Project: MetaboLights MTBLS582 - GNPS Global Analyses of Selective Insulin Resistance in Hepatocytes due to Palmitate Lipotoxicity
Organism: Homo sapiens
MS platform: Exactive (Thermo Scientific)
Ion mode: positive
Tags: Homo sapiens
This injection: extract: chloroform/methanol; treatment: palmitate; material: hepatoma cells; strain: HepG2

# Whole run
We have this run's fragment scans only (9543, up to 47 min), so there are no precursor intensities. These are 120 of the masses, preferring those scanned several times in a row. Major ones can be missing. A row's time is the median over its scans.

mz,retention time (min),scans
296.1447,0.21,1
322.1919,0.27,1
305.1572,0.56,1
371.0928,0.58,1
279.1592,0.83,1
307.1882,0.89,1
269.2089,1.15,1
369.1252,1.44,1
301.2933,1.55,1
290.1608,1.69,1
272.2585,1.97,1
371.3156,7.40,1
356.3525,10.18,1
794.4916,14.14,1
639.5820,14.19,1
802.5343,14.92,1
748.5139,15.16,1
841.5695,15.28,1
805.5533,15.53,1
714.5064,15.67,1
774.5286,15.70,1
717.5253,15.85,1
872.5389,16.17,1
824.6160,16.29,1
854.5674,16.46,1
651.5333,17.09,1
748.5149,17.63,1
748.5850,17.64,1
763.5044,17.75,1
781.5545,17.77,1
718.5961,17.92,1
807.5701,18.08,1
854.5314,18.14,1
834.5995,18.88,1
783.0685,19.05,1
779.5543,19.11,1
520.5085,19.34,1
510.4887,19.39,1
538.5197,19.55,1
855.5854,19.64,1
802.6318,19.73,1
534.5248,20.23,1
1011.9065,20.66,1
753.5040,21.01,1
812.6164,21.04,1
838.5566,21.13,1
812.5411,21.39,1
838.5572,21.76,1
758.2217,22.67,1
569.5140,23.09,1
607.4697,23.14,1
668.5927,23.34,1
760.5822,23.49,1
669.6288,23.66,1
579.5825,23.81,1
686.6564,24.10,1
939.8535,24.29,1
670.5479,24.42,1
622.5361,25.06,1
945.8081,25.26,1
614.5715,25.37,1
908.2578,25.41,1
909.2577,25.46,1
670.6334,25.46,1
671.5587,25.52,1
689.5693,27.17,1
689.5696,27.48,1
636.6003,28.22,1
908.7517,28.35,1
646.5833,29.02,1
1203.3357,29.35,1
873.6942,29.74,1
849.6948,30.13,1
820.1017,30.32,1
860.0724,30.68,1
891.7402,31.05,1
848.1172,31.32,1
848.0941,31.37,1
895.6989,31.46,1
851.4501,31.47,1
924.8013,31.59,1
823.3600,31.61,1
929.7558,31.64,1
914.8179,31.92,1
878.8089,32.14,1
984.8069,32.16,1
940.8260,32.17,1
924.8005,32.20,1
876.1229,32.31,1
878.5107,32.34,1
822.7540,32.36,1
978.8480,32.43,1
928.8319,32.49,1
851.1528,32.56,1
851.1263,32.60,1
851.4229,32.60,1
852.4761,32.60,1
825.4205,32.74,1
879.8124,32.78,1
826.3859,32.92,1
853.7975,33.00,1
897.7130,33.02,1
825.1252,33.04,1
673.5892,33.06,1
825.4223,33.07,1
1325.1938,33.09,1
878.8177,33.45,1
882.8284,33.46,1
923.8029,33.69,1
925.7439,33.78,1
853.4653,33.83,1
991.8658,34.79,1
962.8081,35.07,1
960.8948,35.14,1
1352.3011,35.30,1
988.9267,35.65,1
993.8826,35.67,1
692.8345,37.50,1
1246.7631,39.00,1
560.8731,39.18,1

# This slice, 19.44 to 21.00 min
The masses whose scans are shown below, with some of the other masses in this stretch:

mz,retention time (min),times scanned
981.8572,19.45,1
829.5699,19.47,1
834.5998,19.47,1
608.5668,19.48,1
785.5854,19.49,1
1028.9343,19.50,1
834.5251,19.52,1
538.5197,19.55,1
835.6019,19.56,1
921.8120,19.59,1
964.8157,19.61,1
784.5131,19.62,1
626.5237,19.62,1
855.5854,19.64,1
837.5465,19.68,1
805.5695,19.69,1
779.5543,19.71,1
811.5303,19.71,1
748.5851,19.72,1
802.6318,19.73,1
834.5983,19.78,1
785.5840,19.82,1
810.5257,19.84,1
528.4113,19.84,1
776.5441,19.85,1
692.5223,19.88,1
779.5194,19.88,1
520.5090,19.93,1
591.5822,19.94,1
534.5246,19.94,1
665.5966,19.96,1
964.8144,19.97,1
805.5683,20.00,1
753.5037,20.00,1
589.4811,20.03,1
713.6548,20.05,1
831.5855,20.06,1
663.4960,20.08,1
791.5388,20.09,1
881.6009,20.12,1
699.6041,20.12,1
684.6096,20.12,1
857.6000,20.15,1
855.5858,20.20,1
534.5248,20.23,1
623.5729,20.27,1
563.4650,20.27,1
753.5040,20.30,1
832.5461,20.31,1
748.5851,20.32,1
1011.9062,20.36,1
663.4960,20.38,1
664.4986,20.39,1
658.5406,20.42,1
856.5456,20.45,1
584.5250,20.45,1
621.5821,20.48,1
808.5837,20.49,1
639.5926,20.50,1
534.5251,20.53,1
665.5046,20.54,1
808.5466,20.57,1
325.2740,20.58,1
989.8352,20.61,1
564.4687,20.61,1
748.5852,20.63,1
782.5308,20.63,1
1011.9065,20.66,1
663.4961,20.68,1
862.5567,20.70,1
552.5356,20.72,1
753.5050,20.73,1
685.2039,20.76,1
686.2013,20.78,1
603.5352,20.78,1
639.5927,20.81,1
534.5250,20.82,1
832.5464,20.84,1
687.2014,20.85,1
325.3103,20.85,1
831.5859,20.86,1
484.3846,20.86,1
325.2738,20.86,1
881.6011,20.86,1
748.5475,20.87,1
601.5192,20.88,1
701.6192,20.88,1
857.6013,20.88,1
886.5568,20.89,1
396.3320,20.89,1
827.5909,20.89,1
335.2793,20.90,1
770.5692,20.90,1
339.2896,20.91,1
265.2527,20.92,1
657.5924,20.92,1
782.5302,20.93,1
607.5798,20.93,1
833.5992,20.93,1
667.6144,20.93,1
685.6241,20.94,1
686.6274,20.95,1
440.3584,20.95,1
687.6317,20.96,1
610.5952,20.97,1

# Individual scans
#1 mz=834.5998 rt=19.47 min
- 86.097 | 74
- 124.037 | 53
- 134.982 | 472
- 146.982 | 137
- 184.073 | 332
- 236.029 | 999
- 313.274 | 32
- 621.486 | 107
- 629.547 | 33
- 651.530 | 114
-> The ion is C48H85NO8P+.

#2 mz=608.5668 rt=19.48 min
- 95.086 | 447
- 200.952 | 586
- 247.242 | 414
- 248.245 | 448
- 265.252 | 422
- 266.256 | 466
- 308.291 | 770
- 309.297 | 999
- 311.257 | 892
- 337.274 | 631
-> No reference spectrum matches. No formula scored well. Fragments with one fitting formula: 95.086 C7H11+.

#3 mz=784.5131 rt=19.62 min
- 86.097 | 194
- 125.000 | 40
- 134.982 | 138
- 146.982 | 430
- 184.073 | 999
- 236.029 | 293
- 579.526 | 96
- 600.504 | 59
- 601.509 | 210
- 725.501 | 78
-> A weak lead: PC 34:5;O2, C42H74NO10P, [M+H]+.
Assigned peaks:
86.097: C5H12N+
125.000: C2H6O4P+
184.073: C5H15NO4P+
601.509: C38H67NO4+•

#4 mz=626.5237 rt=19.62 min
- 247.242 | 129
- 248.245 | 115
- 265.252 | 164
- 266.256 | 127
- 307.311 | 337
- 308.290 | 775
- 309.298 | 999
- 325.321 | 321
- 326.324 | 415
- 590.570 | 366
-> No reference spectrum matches. No formula scored well.

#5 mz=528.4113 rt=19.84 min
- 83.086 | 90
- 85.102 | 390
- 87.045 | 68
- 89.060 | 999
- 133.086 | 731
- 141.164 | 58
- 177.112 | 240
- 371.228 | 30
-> [M+NH4]+ of C26H54O9; a weak lead is CCCCCCCCCCOCCOCCOCCOCCOCCOCCOCCOCCO or something close to it. Likely class: Organooxygen compounds.
Candidates for C26H54O9 [M+NH4]+, with the chance of each:
CCCCCCCCCCOCCOCCOCCOCCOCCOCCOCCOCCO 0.47
CC(C)CCCCCCCOCCOCCOCCOCCOCCOCCOCCOCCO 0.08
CCCCCC(CCC)COCCOCCOCCOCCOCCOCCOCCOCCO 0.04
none of these 0.41
Assigned peaks:
83.086: C6H11+
85.102: C6H13+
87.045: C4H7O2+
89.060: C4H9O2+
133.086: C6H13O3+
141.164: C10H21+
177.112: C8H17O4+

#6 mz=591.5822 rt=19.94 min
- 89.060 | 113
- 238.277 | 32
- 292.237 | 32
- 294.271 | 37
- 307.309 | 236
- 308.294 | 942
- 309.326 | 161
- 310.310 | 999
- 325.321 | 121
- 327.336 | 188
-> Tentative composition C38H75N2O2+. This ion alone may not settle the call.

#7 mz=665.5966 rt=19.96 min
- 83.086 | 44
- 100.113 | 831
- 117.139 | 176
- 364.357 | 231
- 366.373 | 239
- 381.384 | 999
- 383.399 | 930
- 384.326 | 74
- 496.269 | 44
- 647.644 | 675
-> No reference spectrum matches. No formula scored well. Fragments with one fitting formula: 117.139 C6H17N2+, 100.113 C6H14N+.

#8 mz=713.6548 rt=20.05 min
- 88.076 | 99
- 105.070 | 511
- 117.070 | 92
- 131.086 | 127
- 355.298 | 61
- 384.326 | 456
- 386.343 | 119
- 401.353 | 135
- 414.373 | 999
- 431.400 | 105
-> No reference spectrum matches. No formula scored well. Fragments with one fitting formula: 131.086 C10H11+, 117.070 C9H9+, 105.070 C8H9+, 88.076 C4H10NO+.

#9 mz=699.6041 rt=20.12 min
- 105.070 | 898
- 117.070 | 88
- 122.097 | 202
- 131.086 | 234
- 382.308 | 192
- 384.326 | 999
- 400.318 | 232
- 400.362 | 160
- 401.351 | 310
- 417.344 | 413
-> Tentative composition C44H79N2O4+.
Candidates for C44H78N2O4 [M+H]+, with the chance of each:
CCCCCCC(O)CC=CCCCCCCCC(=O)NCc1cccc(CNC(=O)CCCCCCCCCCC(O)CCCCCC)c1 (in silico) 0.15
none of these 0.85
Assigned peaks:
105.070: C8H9+
117.070: C9H9+
122.097: C8H12N+
131.086: C10H11+

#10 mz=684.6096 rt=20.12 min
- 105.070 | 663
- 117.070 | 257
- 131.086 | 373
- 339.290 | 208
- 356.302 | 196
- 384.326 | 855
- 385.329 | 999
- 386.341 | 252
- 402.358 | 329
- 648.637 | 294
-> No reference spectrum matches. No formula scored well. Neutral losses: HCl to 648.637. Fragments with one fitting formula: 131.086 C10H11+, 117.070 C9H9+, 105.070 C8H9+.

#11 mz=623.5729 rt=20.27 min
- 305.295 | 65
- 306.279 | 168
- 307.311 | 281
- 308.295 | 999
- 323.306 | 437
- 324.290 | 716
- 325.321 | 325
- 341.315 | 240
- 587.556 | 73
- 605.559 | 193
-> C38H75N2O4+; most likely C38H74N2O4 as [M+H]+. No structure assigned.

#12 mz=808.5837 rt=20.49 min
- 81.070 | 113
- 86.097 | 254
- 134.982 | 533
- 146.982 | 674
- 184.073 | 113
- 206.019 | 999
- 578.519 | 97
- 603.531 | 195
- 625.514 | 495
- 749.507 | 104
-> Tentative composition C44H84NNaO8P+.
Assigned peaks:
81.070: C6H9+
86.097: C5H12N+
134.982: CH5NaO4P+
146.982: C2H5NaO4P+
206.019: C4H10NNaO5P+

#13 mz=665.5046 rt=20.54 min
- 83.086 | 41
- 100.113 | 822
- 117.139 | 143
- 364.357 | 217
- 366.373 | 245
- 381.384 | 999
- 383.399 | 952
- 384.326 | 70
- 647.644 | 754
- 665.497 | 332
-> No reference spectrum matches. No formula scored well. Fragments with one fitting formula: 117.139 C6H17N2+, 100.113 C6H14N+.

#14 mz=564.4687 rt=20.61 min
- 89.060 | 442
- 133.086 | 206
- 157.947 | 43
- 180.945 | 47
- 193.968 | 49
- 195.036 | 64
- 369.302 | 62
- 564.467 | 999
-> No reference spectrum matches. No formula scored well. Fragments with one fitting formula: 133.086 C6H13O3+, 89.060 C4H9O2+.

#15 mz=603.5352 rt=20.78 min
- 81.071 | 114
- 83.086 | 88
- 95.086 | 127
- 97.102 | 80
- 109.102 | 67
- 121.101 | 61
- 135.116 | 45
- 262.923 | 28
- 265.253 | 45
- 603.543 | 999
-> Formula only (level 4): ion C39H71O4+; adduct uncertain.
Assigned peaks:
81.071: C6H9+
83.086: C6H11+
95.086: C7H11+
97.102: C7H13+
109.102: C8H13+
121.101: C9H13+
603.543: precursor

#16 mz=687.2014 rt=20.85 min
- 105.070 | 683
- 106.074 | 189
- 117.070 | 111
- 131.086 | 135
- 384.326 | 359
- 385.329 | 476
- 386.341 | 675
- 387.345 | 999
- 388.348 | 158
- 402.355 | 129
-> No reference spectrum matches. No formula scored well. Fragments with one fitting formula: 131.086 C10H11+, 117.070 C9H9+, 105.070 C8H9+.

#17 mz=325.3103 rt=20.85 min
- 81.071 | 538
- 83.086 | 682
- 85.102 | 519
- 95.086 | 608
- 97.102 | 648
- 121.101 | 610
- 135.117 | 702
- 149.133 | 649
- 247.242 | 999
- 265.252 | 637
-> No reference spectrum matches. No formula scored well. Fragments with one fitting formula: 121.101 C9H13+, 97.102 C7H13+, 95.086 C7H11+, 85.102 C6H13+, 83.086 C6H11+, 81.071 C6H9+.

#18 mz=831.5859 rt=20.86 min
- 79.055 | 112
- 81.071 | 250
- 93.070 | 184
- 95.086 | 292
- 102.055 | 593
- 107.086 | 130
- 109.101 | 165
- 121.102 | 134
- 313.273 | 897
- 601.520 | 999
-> A weak lead: PS 38:3, C44H80NO10P, [M+NH4]+.
Assigned peaks:
79.055: C6H7+
81.071: C6H9+
93.070: C7H9+
95.086: C7H11+
102.055: C4H8NO2+
107.086: C8H11+
109.101: C8H13+
121.102: C9H13+

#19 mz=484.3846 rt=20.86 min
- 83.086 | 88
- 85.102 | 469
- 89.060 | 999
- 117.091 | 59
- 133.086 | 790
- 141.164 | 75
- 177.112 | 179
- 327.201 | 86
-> [M+NH4]+ of C24H50O8; a weak lead is CCCCCCCCCCOCCOCCOCCOCCOCCOCCOCCO or something close to it. Likely class: Organooxygen compounds.
Assigned peaks:
83.086: C6H11+
85.102: C6H13+
89.060: C4H9O2+
117.091: C6H13O2+
133.086: C6H13O3+
141.164: C10H21+
177.112: C8H17O4+

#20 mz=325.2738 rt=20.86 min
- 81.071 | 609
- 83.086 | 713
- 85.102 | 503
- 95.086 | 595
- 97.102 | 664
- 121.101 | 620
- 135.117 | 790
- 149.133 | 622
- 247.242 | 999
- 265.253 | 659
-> The ion is C20H37O3+.
Candidates for C20H38O4 [M+H-H2O]+, with the chance of each:
acetyl (12R)-12-hydroxyoctadecanoate, CCCCCCC(O)CCCCCCCCCCC(=O)OC(C)=O 0.08
12-acetyloxyoctadecanoic acid, CCCCCCC(CCCCCCCCCCC(=O)O)OC(C)=O 0.06
9-acetyloxyoctadecanoic acid, CCCCCCCCCC(CCCCCCCC(=O)O)OC(C)=O 0.04
none of these 0.82
Assigned peaks:
81.071: C6H9+
83.086: C6H11+
85.102: C6H13+
95.086: C7H11+
97.102: C7H13+
121.101: C9H13+
135.117: C10H15+ (C10H22O3 lost)
149.133: C11H17+ (C9H20O3 lost)

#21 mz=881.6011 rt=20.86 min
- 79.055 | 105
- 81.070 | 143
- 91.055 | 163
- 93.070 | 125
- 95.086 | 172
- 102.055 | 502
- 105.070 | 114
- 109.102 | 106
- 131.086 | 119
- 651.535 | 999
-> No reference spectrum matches. No formula scored well. Fragments with one fitting formula: 131.086 C10H11+, 109.102 C8H13+, 105.070 C8H9+, 102.055 C4H8NO2+, 95.086 C7H11+, 93.070 C7H9+, 91.055 C7H7+, 81.070 C6H9+, 79.055 C6H7+.

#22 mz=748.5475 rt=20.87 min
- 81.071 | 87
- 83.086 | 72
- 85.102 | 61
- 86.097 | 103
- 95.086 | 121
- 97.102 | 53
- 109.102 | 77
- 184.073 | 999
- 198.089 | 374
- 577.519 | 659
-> Likely the lipid PS O-34:1 (C40H78NO9P, [M+H]+).
Assigned peaks:
81.071: C6H9+
83.086: C6H11+
85.102: C6H13+
86.097: C5H12N+
95.086: C7H11+
97.102: C7H13+
109.102: C8H13+
184.073: C5H15NO4P+
198.089: C6H17NO4P+

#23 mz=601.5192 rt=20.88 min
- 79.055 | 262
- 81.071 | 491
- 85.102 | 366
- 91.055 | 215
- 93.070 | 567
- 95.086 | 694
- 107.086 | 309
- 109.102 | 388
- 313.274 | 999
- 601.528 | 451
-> Tentative composition C39H69O4+.
Assigned peaks:
79.055: C6H7+
81.071: C6H9+
85.102: C6H13+
91.055: C7H7+
93.070: C7H9+
95.086: C7H11+
107.086: C8H11+
109.102: C8H13+
601.528: precursor

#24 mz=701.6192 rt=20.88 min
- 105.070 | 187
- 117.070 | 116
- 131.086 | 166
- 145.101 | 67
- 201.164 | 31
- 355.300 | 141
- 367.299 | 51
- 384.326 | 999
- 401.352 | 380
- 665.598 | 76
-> Tentative composition C44H81N2O4+. Likely class: Fatty Acyls.
Candidates for C44H80N2O4 [M+H]+, with the chance of each:
CCCCCCC(O)CCCCCCCCCCC(=O)NCc1cccc(CNC(=O)CCCCCCCCCCC(O)CCCCCC)c1 0.42
none of these 0.58
Assigned peaks:
105.070: C8H9+
117.070: C9H9+
131.086: C10H11+
145.101: C11H13+

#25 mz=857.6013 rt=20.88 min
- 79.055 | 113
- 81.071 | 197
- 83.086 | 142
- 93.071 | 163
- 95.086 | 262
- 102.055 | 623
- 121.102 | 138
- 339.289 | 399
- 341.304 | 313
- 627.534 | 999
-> Tentative composition C46H86N2O10P+.
Assigned peaks:
79.055: C6H7+
81.071: C6H9+
83.086: C6H11+
93.071: C7H9+
95.086: C7H11+
102.055: C4H8NO2+
121.102: C9H13+
627.534: C36H71N2O6+

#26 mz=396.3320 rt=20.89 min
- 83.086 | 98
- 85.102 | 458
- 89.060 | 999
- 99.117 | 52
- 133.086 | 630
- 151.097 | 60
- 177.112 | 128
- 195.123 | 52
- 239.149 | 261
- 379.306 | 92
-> C20H46NO6+; most likely C20H42O6 as [M+NH4]+. No structure assigned. Likely class: Organooxygen compounds.
Candidates for C20H42O6 [M+NH4]+, with the chance of each:
2-[2-[2-[2-(2-decoxyethoxy)ethoxy]ethoxy]ethoxy]ethanol, CCCCCCCCCCOCCOCCOCCOCCOCCO 0.52
CCCCC(C)CCCCOCCOCCOCCOCCOCCO 0.06
CCCCCCC(C)CCOCCOCCOCCOCCOCCO 0.05
CC(C)CCCCCCCOCCOCCOCCOCCOCCO 0.04
CCCCCC(C)CCCOCCOCCOCCOCCOCCO 0.04
none of these 0.29
Assigned peaks:
83.086: C6H11+
85.102: C6H13+
89.060: C4H9O2+
99.117: C7H15+
133.086: C6H13O3+
151.097: C6H15O4+
177.112: C8H17O4+
195.123: C8H19O5+

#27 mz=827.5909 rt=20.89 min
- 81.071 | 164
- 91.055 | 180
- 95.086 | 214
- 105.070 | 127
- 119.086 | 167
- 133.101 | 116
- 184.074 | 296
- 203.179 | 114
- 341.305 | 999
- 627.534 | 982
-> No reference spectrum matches. No formula scored well. Fragments with one fitting formula: 133.101 C10H13+, 119.086 C9H11+, 105.070 C8H9+, 95.086 C7H11+, 91.055 C7H7+, 81.071 C6H9+.

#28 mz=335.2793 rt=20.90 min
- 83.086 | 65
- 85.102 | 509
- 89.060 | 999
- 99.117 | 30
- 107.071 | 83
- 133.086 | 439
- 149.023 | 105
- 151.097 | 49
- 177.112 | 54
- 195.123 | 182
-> C18H39O5+; most likely C18H38O5 as [M+H]+. No structure assigned. Likely class: Organooxygen compounds.
Assigned peaks:
83.086: C6H11+
85.102: C6H13+
107.071: C4H11O3+
151.097: C6H15O4+ (C12H24O lost)

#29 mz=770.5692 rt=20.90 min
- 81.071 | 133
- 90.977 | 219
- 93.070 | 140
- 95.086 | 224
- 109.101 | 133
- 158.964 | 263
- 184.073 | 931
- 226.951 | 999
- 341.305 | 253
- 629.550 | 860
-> The ion is C43H81NO8P+.

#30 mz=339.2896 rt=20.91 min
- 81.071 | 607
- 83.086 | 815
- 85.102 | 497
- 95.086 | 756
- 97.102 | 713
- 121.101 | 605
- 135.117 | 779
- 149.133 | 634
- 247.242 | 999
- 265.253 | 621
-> The ion is C21H39O3+.
Assigned peaks:
81.071: C6H9+
83.086: C6H11+
85.102: C6H13+
95.086: C7H11+
97.102: C7H13+
121.101: C9H13+
135.117: C10H15+
149.133: C11H17+ (C10H22O3 lost)

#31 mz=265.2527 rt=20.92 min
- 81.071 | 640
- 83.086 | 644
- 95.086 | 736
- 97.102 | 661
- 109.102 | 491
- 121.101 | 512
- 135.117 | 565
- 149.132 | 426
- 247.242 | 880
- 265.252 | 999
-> The ion is C18H33O+. Likely class: Fatty Acyls.
Assigned peaks:
81.071: C6H9+ (C12H24O lost)
83.086: C6H11+ (C12H22O lost)
95.086: C7H11+ (C11H22O lost)
97.102: C7H13+ (C11H20O lost)
109.102: C8H13+ (C10H20O lost)
121.101: C9H13+ (C9H20O lost)
135.117: C10H15+ (C8H18O lost)
149.132: C11H17+ (C7H16O lost)
265.252: precursor

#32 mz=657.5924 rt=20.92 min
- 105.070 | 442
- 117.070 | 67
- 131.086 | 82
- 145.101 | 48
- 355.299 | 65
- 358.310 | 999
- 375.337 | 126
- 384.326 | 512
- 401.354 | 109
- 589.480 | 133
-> Tentative composition C42H77N2O3+.

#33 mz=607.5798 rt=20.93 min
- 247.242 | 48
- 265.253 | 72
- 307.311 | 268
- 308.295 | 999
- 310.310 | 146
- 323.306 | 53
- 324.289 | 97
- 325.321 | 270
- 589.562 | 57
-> C38H75N2O3+; most likely C38H74N2O3 as [M+H]+. No structure assigned.

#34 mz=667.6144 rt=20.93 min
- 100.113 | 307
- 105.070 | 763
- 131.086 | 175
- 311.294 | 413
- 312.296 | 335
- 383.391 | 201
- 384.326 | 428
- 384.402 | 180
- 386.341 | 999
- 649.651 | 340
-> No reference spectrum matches. No formula scored well. Fragments with one fitting formula: 105.070 C8H9+, 100.113 C6H14N+.

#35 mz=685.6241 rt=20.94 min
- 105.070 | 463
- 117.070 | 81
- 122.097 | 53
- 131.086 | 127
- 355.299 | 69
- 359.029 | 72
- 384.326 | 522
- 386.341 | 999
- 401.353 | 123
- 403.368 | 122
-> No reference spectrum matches. No formula scored well. Fragments with one fitting formula: 131.086 C10H11+, 122.097 C8H12N+, 117.070 C9H9+, 105.070 C8H9+.

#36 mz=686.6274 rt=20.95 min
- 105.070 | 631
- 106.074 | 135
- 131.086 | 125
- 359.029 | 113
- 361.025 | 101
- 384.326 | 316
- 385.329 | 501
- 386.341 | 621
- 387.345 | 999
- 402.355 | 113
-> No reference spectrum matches. No formula scored well. Fragments with one fitting formula: 131.086 C10H11+, 105.070 C8H9+.

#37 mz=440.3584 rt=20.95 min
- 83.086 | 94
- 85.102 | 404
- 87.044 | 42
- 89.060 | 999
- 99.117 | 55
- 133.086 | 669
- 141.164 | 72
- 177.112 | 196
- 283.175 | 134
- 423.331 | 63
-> C22H50NO7+; most likely C22H46O7 as [M+NH4]+. No structure assigned. Likely class: Organooxygen compounds.
Candidates for C22H46O7 [M+NH4]+, with the chance of each:
CCCCCCCCCCOCCOCCOCCOCCOCCOCCO 0.45
CC(C)CCCCCCCOCCOCCOCCOCCOCCOCCO 0.06
none of these 0.49
Assigned peaks:
83.086: C6H11+
85.102: C6H13+
87.044: C4H7O2+
89.060: C4H9O2+
99.117: C7H15+
133.086: C6H13O3+
141.164: C10H21+
177.112: C8H17O4+
283.175: C12H27O7+ (C10H23N lost)

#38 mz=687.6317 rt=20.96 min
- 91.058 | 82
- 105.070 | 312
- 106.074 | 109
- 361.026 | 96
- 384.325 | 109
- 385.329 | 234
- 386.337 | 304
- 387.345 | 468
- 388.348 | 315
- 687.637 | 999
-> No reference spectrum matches. No formula scored well. Fragments with one fitting formula: 105.070 C8H9+.

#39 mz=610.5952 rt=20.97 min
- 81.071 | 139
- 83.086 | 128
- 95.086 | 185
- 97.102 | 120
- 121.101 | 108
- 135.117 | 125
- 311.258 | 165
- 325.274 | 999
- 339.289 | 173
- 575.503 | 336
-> The ion is C38H77N2O3+. The selected precursor is its M+1 isotope peak.

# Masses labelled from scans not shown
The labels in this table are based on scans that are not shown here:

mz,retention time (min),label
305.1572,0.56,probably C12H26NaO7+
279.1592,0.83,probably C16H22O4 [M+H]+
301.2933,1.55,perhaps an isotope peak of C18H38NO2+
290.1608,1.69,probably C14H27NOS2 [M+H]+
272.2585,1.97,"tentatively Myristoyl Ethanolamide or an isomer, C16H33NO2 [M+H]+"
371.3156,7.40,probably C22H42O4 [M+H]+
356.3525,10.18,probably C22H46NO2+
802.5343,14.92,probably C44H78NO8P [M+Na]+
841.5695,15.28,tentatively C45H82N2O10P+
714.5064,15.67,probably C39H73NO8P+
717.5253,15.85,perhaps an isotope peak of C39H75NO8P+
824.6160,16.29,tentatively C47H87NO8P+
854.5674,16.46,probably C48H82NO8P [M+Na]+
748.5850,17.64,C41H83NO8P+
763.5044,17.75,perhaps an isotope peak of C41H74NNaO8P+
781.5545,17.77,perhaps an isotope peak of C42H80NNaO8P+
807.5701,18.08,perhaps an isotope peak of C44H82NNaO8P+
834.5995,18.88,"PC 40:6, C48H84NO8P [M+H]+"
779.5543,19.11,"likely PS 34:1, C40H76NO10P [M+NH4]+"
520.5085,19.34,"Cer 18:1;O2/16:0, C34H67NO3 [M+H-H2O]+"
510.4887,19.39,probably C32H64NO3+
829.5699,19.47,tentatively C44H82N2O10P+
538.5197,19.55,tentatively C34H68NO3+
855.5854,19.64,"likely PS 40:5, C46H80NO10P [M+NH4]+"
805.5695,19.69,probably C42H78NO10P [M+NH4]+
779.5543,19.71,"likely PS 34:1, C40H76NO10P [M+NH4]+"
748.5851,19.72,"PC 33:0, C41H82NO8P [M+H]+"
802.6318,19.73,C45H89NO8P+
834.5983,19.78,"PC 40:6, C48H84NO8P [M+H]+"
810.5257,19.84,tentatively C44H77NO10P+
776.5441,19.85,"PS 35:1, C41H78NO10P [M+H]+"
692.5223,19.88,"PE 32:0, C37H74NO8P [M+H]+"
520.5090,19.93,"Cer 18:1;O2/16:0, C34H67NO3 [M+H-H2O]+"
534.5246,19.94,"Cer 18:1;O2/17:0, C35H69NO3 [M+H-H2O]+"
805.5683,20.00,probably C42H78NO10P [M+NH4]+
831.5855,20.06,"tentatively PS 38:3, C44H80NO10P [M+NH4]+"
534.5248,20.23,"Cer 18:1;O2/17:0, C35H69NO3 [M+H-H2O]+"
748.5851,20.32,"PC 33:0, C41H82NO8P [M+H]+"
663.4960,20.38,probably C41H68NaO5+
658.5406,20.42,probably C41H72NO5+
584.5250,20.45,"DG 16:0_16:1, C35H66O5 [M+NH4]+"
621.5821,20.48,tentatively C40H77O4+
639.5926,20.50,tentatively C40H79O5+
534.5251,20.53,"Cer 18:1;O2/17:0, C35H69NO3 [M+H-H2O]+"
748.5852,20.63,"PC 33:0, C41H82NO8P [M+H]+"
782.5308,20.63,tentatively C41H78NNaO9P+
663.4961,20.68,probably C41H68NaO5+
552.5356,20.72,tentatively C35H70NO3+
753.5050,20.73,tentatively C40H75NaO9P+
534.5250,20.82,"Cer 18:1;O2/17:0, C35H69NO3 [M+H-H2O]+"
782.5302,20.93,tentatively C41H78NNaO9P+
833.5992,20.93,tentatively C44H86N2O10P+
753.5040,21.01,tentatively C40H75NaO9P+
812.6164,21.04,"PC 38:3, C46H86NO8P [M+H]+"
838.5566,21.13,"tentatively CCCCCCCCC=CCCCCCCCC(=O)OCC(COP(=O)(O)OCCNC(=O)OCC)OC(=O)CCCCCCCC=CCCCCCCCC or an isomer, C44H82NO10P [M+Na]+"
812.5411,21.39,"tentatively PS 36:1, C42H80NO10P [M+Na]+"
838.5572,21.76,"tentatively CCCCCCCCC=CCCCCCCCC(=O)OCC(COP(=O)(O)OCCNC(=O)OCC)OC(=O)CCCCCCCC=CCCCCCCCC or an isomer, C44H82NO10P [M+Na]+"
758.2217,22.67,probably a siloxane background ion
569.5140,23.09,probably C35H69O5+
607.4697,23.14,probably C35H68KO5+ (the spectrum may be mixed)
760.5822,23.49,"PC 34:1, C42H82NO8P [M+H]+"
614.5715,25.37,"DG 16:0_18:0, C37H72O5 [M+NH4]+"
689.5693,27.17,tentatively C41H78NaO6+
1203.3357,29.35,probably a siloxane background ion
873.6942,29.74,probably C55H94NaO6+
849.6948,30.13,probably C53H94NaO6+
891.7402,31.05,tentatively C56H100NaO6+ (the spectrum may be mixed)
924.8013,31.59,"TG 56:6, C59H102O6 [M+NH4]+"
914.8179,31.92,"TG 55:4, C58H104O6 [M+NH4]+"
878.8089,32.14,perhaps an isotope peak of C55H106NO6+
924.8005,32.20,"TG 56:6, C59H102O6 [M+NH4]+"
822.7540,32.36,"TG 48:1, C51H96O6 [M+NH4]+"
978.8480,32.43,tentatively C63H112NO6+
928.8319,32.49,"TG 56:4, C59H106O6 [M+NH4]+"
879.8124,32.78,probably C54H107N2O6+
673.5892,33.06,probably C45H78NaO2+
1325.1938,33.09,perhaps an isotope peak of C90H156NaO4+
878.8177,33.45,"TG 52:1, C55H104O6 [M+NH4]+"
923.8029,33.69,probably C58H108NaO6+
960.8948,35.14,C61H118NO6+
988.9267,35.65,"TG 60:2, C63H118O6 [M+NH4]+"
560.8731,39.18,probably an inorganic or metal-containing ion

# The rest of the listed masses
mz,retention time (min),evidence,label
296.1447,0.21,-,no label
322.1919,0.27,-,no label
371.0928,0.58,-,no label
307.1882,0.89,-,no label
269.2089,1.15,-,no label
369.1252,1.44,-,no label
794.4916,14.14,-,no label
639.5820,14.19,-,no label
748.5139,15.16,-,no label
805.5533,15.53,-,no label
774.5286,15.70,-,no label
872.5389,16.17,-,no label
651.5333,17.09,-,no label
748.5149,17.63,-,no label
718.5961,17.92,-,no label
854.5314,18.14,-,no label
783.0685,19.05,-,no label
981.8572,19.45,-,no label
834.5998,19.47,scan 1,probably C48H85NO8P+
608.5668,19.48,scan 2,no label
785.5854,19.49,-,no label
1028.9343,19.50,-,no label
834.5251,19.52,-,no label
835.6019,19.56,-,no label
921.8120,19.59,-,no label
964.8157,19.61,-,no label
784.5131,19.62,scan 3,"tentatively PC 34:5;O2, C42H74NO10P [M+H]+"
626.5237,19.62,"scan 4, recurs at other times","no label (perhaps background, or a peak's tail)"
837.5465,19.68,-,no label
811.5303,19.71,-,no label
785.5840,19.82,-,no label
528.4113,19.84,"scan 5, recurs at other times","tentatively CCCCCCCCCCOCCOCCOCCOCCOCCOCCOCCOCCO or an isomer, C26H54O9 [M+NH4]+, usually a lab contaminant (perhaps background, or a peak's tail)"
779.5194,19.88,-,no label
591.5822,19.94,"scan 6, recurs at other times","tentatively C38H75N2O2+ (perhaps background, or a peak's tail)"
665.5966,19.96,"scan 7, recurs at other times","no label (perhaps background, or a peak's tail)"
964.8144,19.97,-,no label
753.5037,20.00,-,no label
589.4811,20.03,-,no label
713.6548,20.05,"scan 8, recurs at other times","no label (perhaps background, or a peak's tail)"
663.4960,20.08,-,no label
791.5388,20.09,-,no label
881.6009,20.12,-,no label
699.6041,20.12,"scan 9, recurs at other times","tentatively C44H79N2O4+ (perhaps background, or a peak's tail)"
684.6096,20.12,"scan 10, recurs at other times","no label (perhaps background, or a peak's tail)"
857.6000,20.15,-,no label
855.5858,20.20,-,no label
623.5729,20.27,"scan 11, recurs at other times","probably C38H74N2O4 [M+H]+ (perhaps background, or a peak's tail)"
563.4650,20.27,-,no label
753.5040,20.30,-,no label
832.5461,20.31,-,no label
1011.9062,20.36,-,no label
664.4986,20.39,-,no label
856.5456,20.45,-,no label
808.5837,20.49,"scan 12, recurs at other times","tentatively C44H84NNaO8P+ (perhaps background, or a peak's tail)"
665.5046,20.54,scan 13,no label
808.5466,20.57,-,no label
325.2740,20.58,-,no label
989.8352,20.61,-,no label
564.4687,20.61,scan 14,no label
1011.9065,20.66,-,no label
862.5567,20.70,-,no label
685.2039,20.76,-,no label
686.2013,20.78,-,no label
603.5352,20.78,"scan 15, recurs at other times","C39H71O4+ (perhaps background, or a peak's tail)"
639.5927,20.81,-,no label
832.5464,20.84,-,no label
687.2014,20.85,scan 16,no label
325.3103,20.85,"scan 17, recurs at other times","no label (perhaps background, or a peak's tail)"
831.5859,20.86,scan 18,"tentatively PS 38:3, C44H80NO10P [M+NH4]+"
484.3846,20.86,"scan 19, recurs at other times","tentatively CCCCCCCCCCOCCOCCOCCOCCOCCOCCOCCO or an isomer, C24H50O8 [M+NH4]+, usually a lab contaminant (perhaps background, or a peak's tail)"
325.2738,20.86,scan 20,C20H37O3+
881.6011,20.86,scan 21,no label
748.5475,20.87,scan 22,"likely PS O-34:1, C40H78NO9P [M+H]+"
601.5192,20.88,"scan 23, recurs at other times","tentatively C39H69O4+ (perhaps background, or a peak's tail)"
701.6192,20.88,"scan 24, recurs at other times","tentatively C44H81N2O4+ (perhaps background, or a peak's tail)"
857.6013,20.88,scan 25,tentatively C46H86N2O10P+
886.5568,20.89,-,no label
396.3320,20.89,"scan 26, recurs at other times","probably C20H42O6 [M+NH4]+ (perhaps background, or a peak's tail)"
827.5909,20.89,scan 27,no label
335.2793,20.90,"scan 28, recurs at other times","probably C18H38O5 [M+H]+ (perhaps background, or a peak's tail)"
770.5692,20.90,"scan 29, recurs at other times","probably C43H81NO8P+ (perhaps background, or a peak's tail)"
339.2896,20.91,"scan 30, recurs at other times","C21H39O3+ (perhaps background, or a peak's tail)"
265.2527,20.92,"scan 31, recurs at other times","C18H33O+ (perhaps background, or a peak's tail)"
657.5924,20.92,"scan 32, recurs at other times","tentatively C42H77N2O3+ (perhaps background, or a peak's tail)"
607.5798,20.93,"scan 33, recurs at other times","probably C38H74N2O3 [M+H]+ (perhaps background, or a peak's tail)"
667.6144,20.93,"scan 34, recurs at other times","no label (perhaps background, or a peak's tail)"
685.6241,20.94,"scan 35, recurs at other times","no label (perhaps background, or a peak's tail)"
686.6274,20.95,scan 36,no label
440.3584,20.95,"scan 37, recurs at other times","probably C22H46O7 [M+NH4]+ (perhaps background, or a peak's tail)"
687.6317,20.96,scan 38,no label
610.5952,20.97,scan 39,perhaps an isotope peak of C38H77N2O3+
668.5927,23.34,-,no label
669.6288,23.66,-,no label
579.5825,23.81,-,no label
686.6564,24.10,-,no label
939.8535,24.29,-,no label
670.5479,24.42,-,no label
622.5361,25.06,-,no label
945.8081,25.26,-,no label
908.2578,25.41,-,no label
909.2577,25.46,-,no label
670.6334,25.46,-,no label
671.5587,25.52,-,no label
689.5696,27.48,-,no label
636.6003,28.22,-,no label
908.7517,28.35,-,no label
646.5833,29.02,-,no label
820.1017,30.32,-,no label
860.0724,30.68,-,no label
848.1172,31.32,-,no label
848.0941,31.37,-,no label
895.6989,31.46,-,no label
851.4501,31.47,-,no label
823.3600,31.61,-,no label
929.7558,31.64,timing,probably [M+Na]+ of the molecule that gives 924.8013 (TG 56:6)
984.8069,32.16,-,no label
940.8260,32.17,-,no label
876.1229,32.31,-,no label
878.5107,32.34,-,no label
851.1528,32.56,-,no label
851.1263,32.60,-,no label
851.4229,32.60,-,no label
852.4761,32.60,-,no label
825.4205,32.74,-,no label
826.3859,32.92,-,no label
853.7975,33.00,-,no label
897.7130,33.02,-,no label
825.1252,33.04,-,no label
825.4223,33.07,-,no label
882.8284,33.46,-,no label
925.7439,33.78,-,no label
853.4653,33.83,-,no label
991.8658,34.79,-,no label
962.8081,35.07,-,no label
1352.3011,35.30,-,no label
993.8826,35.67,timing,probably [M+Na]+ of the molecule that gives 988.9267 (TG 60:2)
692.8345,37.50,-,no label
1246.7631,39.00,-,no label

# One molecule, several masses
- At 31.59 min, 2 masses probably come from one molecule, TG 56:6 (C59H102O6): 924.8013 [M+NH4]+ and 929.7558 [M+Na]+.
- At 35.65 min, 2 masses probably come from one molecule, TG 60:2 (C63H118O6): 988.9267 [M+NH4]+ and 993.8826 [M+Na]+.